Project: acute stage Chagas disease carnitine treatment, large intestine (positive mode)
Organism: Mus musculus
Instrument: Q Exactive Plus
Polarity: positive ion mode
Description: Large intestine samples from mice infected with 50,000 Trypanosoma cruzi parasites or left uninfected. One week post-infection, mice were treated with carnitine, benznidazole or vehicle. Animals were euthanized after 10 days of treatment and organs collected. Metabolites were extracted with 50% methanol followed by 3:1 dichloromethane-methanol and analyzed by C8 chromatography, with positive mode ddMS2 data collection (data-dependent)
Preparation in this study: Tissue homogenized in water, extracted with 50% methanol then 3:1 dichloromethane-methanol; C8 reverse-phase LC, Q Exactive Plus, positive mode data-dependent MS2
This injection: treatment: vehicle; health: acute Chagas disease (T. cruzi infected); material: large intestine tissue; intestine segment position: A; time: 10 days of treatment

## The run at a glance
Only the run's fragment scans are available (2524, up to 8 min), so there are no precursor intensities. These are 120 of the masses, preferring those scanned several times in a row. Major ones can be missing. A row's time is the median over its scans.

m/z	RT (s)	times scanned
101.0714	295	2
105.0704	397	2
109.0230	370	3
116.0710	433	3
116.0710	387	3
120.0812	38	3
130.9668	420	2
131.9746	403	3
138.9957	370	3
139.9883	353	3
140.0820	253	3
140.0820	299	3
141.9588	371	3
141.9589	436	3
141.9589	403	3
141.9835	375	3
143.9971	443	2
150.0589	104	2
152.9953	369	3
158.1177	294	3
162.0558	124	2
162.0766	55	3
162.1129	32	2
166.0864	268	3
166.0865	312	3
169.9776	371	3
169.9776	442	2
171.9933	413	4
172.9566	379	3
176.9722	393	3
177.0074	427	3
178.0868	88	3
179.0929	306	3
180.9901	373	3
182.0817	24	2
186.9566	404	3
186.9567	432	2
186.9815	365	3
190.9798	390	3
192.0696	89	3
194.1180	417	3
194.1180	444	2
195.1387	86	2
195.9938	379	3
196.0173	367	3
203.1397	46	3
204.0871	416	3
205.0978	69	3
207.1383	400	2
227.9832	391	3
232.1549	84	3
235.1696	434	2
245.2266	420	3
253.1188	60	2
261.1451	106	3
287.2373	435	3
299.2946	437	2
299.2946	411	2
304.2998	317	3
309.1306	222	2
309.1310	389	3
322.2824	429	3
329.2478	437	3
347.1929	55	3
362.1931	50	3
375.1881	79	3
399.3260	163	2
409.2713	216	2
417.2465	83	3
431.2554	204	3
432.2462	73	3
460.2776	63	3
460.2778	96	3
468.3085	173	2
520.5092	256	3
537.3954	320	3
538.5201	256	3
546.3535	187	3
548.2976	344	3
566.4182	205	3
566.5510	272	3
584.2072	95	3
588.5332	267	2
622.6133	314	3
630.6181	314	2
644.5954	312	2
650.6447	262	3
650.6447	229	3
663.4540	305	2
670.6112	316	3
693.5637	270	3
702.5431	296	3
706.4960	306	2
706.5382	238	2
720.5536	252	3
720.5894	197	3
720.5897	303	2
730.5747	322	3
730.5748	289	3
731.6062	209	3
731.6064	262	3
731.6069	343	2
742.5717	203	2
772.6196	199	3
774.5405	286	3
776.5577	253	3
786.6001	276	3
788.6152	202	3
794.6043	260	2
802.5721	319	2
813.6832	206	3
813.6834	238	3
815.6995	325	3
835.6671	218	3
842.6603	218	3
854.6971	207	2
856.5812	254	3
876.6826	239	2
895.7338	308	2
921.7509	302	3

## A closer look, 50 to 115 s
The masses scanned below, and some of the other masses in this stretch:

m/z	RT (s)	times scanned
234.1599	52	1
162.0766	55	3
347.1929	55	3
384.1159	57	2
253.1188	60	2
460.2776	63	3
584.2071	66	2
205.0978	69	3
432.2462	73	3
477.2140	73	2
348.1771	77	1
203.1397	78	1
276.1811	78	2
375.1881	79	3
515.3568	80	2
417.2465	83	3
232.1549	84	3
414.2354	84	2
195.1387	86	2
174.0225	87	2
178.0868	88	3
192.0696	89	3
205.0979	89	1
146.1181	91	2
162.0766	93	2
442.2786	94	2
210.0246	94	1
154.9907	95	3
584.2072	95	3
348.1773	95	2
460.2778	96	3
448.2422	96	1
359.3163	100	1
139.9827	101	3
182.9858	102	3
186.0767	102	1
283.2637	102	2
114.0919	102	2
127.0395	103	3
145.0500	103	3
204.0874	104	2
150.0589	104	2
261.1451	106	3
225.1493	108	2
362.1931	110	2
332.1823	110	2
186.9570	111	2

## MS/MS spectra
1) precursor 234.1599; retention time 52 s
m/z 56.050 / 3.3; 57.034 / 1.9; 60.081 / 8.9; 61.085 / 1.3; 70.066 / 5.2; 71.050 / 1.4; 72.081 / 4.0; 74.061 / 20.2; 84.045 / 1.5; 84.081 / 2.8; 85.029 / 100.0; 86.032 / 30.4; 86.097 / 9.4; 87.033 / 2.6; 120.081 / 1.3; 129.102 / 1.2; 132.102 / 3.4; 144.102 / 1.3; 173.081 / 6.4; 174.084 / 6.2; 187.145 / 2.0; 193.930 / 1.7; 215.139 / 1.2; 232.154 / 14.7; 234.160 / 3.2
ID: Low-mass fragments fit 86.097 C5H12N+, 74.061 C3H8NO+, 70.066 C4H8N+, 60.081 C3H10N+.

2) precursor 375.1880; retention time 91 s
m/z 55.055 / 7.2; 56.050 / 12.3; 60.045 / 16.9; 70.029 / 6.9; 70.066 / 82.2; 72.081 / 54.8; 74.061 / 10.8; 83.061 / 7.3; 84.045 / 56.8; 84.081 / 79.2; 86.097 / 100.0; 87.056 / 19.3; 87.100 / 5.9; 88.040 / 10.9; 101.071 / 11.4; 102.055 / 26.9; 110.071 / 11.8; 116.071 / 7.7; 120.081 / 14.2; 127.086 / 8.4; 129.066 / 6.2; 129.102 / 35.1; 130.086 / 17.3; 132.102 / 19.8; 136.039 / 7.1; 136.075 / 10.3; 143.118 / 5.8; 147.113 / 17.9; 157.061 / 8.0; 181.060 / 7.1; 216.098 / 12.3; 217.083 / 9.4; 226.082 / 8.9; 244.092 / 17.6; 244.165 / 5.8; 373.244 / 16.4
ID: C15H27N4O7+; most likely C15H26N4O7 as [M+H]+. No structure assigned.
Peak assignments: 55.055 = C4H7+; 56.050 = C3H6N+; 60.045 = C2H6NO+; 70.029 = C3H4NO+; 70.066 = C4H8N+; 72.081 = C4H10N+; 74.061 = C3H8NO+; 83.061 = C4H7N2+; 84.045 = C4H6NO+; 84.081 = C5H10N+; 86.097 = C5H12N+; 87.056 = C3H7N2O+; 88.040 = C3H6NO2+; 101.071 = C4H9N2O+; 102.055 = C4H8NO2+; 110.071 = C5H8N3+; 116.071 = C5H10NO2+; 120.081 = C8H10N+; 127.086 = C6H11N2O+; 129.066 = C5H9N2O2+; 129.102 = C6H13N2O+; 130.086 = C6H12NO2+; 132.102 = C6H14NO2+; 136.039 = C7H6NO2+; 136.075 = C8H10NO+; 143.118 = C7H15N2O+; 147.113 = C6H15N2O2+; 157.061 = C6H9N2O3+; 181.060 = C8H9N2O3+; 216.098 = C8H14N3O4+; 217.083 = C8H13N2O5+; 226.082 = C9H12N3O4+; 244.092 = C9H14N3O5+; 244.165 = C11H22N3O3+
Chance of each structure for C15H26N4O7 [M+H]+: Gln-Asp-Ile, CCC(C)C(NC(=O)C(CC(=O)O)NC(=O)C(N)CCC(N)=O)C(=O)O (0.07); Asn-Glu-Ile, CCC(C)C(NC(=O)C(CCC(=O)O)NC(=O)C(N)CC(N)=O)C(=O)O (0.03); none of these (0.90)

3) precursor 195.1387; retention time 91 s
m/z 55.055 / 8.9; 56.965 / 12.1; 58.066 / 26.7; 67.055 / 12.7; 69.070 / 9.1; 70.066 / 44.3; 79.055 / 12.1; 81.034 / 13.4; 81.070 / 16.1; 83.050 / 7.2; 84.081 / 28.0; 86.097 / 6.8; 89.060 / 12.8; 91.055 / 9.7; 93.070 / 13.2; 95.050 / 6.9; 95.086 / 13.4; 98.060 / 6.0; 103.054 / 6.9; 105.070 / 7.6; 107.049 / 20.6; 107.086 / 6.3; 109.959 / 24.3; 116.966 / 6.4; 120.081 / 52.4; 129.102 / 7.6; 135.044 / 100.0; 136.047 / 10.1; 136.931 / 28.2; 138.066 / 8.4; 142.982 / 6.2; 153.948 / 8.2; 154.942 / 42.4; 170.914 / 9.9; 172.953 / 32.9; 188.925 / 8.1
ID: Low-mass fragments fit 107.086 C8H11+, 105.070 C8H9+, 95.086 C7H11+, 95.050 C6H7O+, 93.070 C7H9+, 91.055 C7H7+, 89.060 C4H9O2+, 86.097 C5H12N+, 83.050 C5H7O+, 81.070 C6H9+, 81.034 C5H5O+, 79.055 C6H7+, 69.070 C5H9+, 67.055 C5H7+, 58.066 C3H8N+, 55.055 C4H7+.

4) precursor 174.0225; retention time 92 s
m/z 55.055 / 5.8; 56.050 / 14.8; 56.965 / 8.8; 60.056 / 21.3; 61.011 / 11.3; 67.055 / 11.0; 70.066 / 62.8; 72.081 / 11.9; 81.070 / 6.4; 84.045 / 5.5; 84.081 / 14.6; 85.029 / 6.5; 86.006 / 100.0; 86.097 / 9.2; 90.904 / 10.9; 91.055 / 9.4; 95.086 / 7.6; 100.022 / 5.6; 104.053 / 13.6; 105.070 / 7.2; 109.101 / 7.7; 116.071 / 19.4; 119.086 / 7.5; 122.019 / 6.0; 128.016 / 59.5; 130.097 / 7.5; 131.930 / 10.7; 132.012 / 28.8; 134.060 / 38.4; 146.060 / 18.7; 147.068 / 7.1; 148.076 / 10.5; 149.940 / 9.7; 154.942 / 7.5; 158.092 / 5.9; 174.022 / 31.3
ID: The ion is C6H8NO3S+. A better scan would help confirm this.
Peak assignments: 55.055 = C4H7+; 56.050 = C3H6N+; 61.011 = C2H5S+; 67.055 = C5H7+; 70.066 = C4H8N+; 84.045 = C4H6NO+; 85.029 = C4H5O2+; 86.006 = C3H4NS+; 100.022 = C4H6NS+; 128.016 = C5H6NOS+; 132.012 = C4H6NO2S+; 174.022 = precursor
Chance of each structure for C6H7NO3S [M+H]+: 7-oxo-4-thia-1-azabicyclo[3.2.0]heptane-2-carboxylic acid, O=C(O)C1CSC2CC(=O)N21 (0.14); CC(=O)C1=NC(C(=O)O)CS1 (in silico) (0.13); 7-oxo-4-thia-1-azabicyclo[3.2.0]heptane-3-carboxylic acid, O=C(O)C1CN2C(=O)CC2S1 (0.03); none of these (0.70)

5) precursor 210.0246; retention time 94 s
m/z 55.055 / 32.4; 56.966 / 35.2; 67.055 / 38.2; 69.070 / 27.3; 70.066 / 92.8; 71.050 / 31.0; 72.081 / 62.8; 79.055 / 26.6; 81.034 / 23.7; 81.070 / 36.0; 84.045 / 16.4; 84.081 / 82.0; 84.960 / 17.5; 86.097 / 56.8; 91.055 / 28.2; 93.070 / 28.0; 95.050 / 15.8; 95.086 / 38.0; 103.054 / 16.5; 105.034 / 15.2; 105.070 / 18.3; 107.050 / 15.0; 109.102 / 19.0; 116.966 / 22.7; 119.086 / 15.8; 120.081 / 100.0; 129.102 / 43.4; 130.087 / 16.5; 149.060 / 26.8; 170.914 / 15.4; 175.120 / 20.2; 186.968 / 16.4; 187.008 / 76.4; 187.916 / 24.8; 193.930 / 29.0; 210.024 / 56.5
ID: No confident match or formula.

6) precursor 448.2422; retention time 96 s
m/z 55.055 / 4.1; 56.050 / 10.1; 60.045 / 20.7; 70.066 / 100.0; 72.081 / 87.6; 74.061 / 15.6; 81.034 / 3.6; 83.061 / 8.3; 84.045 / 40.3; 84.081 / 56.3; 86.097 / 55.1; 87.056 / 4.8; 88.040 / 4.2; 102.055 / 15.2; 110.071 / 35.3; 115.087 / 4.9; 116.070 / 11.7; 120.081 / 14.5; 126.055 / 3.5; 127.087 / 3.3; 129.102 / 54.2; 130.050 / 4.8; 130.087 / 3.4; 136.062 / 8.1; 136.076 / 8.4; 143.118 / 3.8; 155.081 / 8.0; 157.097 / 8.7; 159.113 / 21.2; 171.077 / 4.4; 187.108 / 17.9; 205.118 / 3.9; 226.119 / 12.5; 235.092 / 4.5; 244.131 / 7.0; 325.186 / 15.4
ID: Ion formula probably C18H34N5O8+.
Peak assignments: 55.055 = C4H7+; 56.050 = C3H6N+; 60.045 = C2H6NO+; 70.066 = C4H8N+; 72.081 = C4H10N+; 74.061 = C3H8NO+; 83.061 = C4H7N2+; 84.045 = C4H6NO+; 84.081 = C5H10N+; 86.097 = C5H12N+; 87.056 = C3H7N2O+; 88.040 = C3H6NO2+; 102.055 = C4H8NO2+; 110.071 = C5H8N3+; 115.087 = C5H11N2O+; 116.070 = C5H10NO2+; 120.081 = C8H10N+; 129.102 = C6H13N2O+; 130.050 = C5H8NO3+; 136.062 = C5H6N5+; 136.076 = C8H10NO+; 155.081 = C7H11N2O2+; 157.097 = C7H13N2O2+; 159.113 = C7H15N2O2+; 171.077 = C7H11N2O3+; 187.108 = C8H15N2O3+; 226.119 = C10H16N3O3+; 235.092 = C8H15N2O6+; 244.131 = C10H18N3O4+; 325.186 = C14H29O8+

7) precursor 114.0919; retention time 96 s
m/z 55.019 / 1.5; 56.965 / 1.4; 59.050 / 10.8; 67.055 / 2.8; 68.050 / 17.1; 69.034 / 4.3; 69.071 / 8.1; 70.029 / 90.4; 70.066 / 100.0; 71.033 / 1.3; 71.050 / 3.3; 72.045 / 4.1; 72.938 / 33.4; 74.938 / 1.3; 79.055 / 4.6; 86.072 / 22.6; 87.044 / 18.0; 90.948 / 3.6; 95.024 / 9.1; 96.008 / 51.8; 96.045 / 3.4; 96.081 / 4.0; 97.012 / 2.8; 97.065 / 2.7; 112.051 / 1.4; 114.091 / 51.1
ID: C6H12NO+; most likely C6H11NO as [M+H]+. No structure assigned.
Peak assignments: 59.050 = C3H7O+; 68.050 = C4H6N+; 69.034 = C4H5O+; 69.071 = C5H9+; 70.029 = C3H4NO+; 70.066 = C4H8N+; 72.045 = C3H6NO+; 79.055 = C6H7+; 114.091 = precursor
Chance of each structure: Aminocaproic acid, NCCCCCC(=O)O as [M+H-H2O]+ (0.07); 2,4,5-trimethyl-2,5-dihydro-1,3-oxazole, CC1=NC(C)OC1C as [M+H]+ (0.04); 2-[[(1E)-buta-1,3-dienyl]amino]ethanol, C=CC=CNCCO as [M+H]+ (0.03); none of these (0.86)

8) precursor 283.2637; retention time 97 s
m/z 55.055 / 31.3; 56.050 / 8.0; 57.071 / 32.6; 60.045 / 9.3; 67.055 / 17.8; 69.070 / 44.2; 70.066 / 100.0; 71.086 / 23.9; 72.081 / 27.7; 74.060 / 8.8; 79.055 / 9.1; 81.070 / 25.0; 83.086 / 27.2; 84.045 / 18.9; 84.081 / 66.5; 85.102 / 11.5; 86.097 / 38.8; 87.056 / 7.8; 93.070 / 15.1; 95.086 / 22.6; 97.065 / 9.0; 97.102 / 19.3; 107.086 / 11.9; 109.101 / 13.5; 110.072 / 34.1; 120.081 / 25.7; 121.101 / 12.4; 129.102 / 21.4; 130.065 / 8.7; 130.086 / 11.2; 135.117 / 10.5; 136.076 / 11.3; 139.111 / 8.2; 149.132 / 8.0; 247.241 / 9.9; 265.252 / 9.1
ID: Low-mass fragments fit 109.101 C8H13+, 97.102 C7H13+, 95.086 C7H11+, 85.102 C6H13+, 83.086 C6H11+, 81.070 C6H9+, 79.055 C6H7+, 74.060 C3H8NO+, 72.081 C4H10N+, 71.086 C5H11+, 70.066 C4H8N+, 69.070 C5H9+, 67.055 C5H7+, 60.045 C2H6NO+, 57.071 C4H9+, 56.050 C3H6N+, 55.055 C4H7+. Possible markers: 70.066 (proline immonium).

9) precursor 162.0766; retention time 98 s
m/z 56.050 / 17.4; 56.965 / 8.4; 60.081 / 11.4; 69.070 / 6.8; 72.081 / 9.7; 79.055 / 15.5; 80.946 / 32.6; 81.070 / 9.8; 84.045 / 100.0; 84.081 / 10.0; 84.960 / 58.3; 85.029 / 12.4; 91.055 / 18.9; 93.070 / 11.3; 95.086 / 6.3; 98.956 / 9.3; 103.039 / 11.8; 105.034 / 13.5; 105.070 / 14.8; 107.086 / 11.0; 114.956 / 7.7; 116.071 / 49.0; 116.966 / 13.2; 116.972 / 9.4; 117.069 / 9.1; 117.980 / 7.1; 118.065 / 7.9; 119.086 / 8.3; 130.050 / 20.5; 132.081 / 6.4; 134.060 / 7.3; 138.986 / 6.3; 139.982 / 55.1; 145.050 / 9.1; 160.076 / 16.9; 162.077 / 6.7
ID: [M+H]+ of C6H11NO4; best candidate, uncertain: Glutamic acid gamma methyl ester, COC(=O)CCC(N)C(=O)O.

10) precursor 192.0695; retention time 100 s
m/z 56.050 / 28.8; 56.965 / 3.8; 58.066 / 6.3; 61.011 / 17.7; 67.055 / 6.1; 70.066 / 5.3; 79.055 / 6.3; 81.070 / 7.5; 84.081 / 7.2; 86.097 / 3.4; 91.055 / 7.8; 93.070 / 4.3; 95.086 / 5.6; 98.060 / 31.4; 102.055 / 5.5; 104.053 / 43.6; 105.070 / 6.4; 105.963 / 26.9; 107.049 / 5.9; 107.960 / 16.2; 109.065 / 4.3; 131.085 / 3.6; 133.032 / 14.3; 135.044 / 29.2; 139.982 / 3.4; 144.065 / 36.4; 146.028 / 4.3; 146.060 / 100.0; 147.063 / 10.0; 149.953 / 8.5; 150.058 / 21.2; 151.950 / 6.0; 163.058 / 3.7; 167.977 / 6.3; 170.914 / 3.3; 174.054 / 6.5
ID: Ion formula probably C7H14NO3S+. Likely class: Carboxylic acids and derivatives.
Peak assignments: 56.050 = C3H6N+; 58.066 = C3H8N+; 61.011 = C2H5S+; 67.055 = C5H7+; 70.066 = C4H8N+; 79.055 = C6H7+; 81.070 = C6H9+; 84.081 = C5H10N+; 91.055 = C7H7+; 93.070 = C7H9+; 95.086 = C7H11+; 98.060 = C5H8NO+; 102.055 = C4H8NO2+; 104.053 = C4H10NS+; 107.049 = C7H7O+; 109.065 = C7H9O+; 133.032 = C5H9O2S+; 144.065 = C6H10NO3+; 146.028 = C5H8NO2S+; 150.058 = C5H12NO2S+

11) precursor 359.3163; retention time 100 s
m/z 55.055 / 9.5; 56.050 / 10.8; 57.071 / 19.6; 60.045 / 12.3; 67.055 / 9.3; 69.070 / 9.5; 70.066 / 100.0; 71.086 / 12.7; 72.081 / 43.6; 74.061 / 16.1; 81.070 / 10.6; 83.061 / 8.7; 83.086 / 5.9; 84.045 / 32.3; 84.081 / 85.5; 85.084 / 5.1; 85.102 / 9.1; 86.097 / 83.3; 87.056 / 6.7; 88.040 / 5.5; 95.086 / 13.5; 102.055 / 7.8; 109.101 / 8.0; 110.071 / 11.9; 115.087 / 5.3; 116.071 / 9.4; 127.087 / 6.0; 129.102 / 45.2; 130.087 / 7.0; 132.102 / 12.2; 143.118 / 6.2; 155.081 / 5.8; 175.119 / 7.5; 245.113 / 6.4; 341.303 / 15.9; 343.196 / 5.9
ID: Low-mass fragments fit 116.071 C5H10NO2+, 115.087 C5H11N2O+, 109.101 C8H13+, 102.055 C4H8NO2+, 95.086 C7H11+, 88.040 C3H6NO2+, 87.056 C3H7N2O+, 86.097 C5H12N+, 85.102 C6H13+, 84.081 C5H10N+, 84.045 C4H6NO+, 83.086 C6H11+, 83.061 C4H7N2+, 81.070 C6H9+, 74.061 C3H8NO+, 72.081 C4H10N+, 71.086 C5H11+, 70.066 C4H8N+, 69.070 C5H9+, 67.055 C5H7+, 60.045 C2H6NO+, 57.071 C4H9+, 56.050 C3H6N+, 55.055 C4H7+. Possible markers: 86.097 (leucine or isoleucine immonium), 84.081 (lysine or pipecolate immonium), 84.045 (glutamate or glutamine fragment).

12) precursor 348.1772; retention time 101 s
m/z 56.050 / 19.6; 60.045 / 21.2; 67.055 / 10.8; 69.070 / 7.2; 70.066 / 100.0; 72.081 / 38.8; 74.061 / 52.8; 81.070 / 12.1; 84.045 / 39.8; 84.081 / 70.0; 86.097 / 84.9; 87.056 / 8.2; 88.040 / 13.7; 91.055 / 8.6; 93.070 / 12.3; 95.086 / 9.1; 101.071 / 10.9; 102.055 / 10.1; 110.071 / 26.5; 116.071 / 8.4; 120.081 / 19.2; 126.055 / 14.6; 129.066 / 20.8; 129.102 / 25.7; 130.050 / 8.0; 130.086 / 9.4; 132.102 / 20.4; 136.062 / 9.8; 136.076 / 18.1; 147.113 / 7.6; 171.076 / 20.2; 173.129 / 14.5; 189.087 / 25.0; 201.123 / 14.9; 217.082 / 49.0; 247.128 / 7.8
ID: C14H26N3O7+; most likely C14H25N3O7 as [M+H]+. No structure assigned.
Peak assignments: 56.050 = C3H6N+; 60.045 = C2H6NO+; 67.055 = C5H7+; 69.070 = C5H9+; 70.066 = C4H8N+; 72.081 = C4H10N+; 74.061 = C3H8NO+; 81.070 = C6H9+; 84.045 = C4H6NO+; 84.081 = C5H10N+; 86.097 = C5H12N+; 87.056 = C3H7N2O+; 88.040 = C3H6NO2+; 91.055 = C7H7+; 93.070 = C7H9+; 95.086 = C7H11+; 101.071 = C4H9N2O+; 102.055 = C4H8NO2+; 110.071 = C5H8N3+; 116.071 = C5H10NO2+; 120.081 = C8H10N+; 126.055 = C6H8NO2+; 129.066 = C5H9N2O2+; 129.102 = C6H13N2O+; 130.050 = C5H8NO3+; 130.086 = C6H12NO2+; 132.102 = C6H14NO2+; 136.076 = C8H10NO+; 147.113 = C6H15N2O2+; 171.076 = C7H11N2O3+; 173.129 = C8H17N2O2+; 189.087 = C7H13N2O4+; 201.123 = C9H17N2O3+; 217.082 = C8H13N2O5+; 247.128 = C10H19N2O5+
Chance of each structure for C14H25N3O7 [M+H]+: Thr-Asp-Leu, CC(C)CC(NC(=O)C(CC(=O)O)NC(=O)C(N)C(C)O)C(=O)O (0.08); Thr-Asp-Ile, CCC(C)C(NC(=O)C(CC(=O)O)NC(=O)C(N)C(C)O)C(=O)O (0.05); Ser-Glu-Leu, CC(C)CC(NC(=O)C(CCC(=O)O)NC(=O)C(N)CO)C(=O)O (0.05); none of these (0.82)

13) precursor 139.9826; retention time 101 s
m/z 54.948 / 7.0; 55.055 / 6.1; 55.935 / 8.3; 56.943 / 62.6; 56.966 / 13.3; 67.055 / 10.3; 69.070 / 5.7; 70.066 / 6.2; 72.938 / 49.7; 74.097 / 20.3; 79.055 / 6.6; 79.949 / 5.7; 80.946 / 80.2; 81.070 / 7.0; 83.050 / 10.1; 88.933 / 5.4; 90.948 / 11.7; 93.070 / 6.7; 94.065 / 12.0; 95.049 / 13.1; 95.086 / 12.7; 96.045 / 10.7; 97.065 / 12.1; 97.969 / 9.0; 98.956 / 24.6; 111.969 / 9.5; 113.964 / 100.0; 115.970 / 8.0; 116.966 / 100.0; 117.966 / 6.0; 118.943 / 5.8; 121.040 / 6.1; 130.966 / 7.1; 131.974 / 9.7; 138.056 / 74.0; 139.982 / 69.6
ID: Reads as inorganic or metal-containing ion. A better scan would help confirm this.

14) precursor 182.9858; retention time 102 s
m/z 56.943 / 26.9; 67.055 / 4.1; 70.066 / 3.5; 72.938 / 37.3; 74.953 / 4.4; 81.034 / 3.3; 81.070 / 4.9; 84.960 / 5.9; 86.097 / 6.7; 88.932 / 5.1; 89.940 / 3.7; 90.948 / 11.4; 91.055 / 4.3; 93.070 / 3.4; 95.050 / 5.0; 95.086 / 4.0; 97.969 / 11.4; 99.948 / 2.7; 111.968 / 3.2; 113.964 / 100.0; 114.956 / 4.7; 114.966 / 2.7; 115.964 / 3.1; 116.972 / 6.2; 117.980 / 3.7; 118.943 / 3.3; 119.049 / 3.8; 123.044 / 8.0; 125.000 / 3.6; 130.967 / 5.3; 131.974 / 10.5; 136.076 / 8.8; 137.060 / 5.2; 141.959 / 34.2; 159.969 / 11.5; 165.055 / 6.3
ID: Reads as inorganic or metal-containing ion.

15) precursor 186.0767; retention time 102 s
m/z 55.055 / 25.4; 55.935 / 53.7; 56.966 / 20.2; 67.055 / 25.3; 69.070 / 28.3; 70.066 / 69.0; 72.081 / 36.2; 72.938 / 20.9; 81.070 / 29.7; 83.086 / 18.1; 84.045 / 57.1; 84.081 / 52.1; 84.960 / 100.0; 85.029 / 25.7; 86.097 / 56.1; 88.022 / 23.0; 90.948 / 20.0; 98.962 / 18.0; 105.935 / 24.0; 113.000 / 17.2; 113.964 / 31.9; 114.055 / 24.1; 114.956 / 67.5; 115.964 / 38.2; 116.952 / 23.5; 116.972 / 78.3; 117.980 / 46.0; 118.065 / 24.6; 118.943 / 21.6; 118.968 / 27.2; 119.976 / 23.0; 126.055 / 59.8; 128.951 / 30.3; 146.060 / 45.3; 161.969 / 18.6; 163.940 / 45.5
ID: Ion formula probably C8H12NO4+. A better scan would help confirm this. Some main peaks are unassigned, so the spectrum may be mixed.

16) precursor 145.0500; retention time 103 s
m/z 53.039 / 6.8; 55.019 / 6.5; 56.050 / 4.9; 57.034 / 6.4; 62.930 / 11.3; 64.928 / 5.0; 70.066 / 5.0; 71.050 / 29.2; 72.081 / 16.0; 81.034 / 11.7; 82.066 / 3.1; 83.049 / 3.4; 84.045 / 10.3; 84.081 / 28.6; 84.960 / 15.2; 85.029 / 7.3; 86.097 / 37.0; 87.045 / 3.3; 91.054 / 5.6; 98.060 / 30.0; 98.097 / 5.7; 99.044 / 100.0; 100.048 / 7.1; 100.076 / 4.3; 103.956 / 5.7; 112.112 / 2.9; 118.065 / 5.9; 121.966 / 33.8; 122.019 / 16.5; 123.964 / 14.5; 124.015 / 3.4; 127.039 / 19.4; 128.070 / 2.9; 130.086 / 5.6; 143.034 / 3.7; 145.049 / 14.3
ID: Mass differences fit H2O to 127.039, CH2O2 to 99.044, CH2O2 + H2O to 81.034, C2H2O3 to 71.050. Low-mass fragments fit 91.054 C7H7+, 85.029 C4H5O2+, 84.045 C4H6NO+, 81.034 C5H5O+, 71.050 C4H7O+, 57.034 C3H5O+, 55.019 C3H3O+, 53.039 C4H5+.

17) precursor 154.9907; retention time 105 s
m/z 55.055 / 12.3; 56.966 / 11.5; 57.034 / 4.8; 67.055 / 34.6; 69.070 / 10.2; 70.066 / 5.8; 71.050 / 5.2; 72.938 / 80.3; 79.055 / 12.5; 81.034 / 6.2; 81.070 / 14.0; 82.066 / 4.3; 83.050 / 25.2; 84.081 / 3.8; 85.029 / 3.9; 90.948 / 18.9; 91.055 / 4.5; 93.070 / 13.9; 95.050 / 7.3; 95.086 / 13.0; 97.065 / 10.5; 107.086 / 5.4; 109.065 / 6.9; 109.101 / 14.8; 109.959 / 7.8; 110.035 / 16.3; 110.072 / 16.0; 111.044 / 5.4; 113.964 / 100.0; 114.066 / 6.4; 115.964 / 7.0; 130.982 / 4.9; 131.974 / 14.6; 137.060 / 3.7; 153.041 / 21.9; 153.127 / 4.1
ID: Probably not a sample metabolite as such: iron adduct ion, FeC4H7N2O+.

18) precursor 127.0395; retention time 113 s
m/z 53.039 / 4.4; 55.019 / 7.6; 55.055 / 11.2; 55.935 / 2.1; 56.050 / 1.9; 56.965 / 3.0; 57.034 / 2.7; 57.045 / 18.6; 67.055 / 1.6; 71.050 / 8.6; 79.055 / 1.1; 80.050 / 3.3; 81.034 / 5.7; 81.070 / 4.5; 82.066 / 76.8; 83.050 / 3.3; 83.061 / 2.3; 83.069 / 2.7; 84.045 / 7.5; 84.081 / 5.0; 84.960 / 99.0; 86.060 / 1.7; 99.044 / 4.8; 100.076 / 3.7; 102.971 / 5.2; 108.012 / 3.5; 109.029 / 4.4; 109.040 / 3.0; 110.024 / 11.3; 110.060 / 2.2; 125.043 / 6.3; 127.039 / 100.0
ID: Ion formula probably C6H7O3+. A better scan would help confirm this. Some main peaks are unassigned, so the spectrum may be mixed.

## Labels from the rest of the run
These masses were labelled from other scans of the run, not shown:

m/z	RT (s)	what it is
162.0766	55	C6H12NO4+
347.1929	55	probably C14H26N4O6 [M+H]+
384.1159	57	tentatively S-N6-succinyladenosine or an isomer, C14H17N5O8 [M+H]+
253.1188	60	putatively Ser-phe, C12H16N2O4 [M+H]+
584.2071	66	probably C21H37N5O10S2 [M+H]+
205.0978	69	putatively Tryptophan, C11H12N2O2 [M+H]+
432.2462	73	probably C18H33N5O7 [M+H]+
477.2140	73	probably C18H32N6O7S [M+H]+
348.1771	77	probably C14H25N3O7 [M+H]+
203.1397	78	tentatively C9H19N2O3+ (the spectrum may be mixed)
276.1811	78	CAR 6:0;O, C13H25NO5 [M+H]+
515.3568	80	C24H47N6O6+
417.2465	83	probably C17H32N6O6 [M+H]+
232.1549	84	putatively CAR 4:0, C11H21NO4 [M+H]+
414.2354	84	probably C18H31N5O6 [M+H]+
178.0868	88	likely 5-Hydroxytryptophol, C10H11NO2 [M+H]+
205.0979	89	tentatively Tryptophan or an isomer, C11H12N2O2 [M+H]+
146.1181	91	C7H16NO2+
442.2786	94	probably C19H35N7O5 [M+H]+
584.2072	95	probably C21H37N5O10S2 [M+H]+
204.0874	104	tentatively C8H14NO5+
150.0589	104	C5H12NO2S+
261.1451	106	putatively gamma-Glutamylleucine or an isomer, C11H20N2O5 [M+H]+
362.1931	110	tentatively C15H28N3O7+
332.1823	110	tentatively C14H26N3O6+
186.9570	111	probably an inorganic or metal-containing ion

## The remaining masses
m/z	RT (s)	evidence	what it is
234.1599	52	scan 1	unassigned
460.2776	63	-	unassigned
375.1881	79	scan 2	probably C15H26N4O7 [M+H]+
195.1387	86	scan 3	unassigned
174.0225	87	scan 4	probably C6H8NO3S+
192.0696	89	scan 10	tentatively C7H14NO3S+
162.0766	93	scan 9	tentatively Glutamic acid gamma methyl ester, C6H11NO4 [M+H]+
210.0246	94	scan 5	unassigned
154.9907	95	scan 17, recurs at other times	probably an iron adduct ion (perhaps background, or a peak's tail)
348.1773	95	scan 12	probably C14H25N3O7 [M+H]+
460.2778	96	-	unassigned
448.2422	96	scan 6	tentatively C18H34N5O8+
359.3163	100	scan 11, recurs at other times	unassigned (perhaps background, or a peak's tail)
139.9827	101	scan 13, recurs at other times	probably an inorganic or metal-containing ion (perhaps background, or a peak's tail)
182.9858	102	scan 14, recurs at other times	probably an inorganic or metal-containing ion (perhaps background, or a peak's tail)
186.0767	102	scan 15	tentatively C8H12NO4+ (the spectrum may be mixed)
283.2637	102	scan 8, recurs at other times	unassigned (perhaps background, or a peak's tail)
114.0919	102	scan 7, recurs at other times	probably C6H11NO [M+H]+ (perhaps background, or a peak's tail)
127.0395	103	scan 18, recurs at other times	tentatively C6H7O3+ (the spectrum may be mixed) (perhaps background, or a peak's tail)
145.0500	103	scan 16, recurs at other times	unassigned (perhaps background, or a peak's tail)
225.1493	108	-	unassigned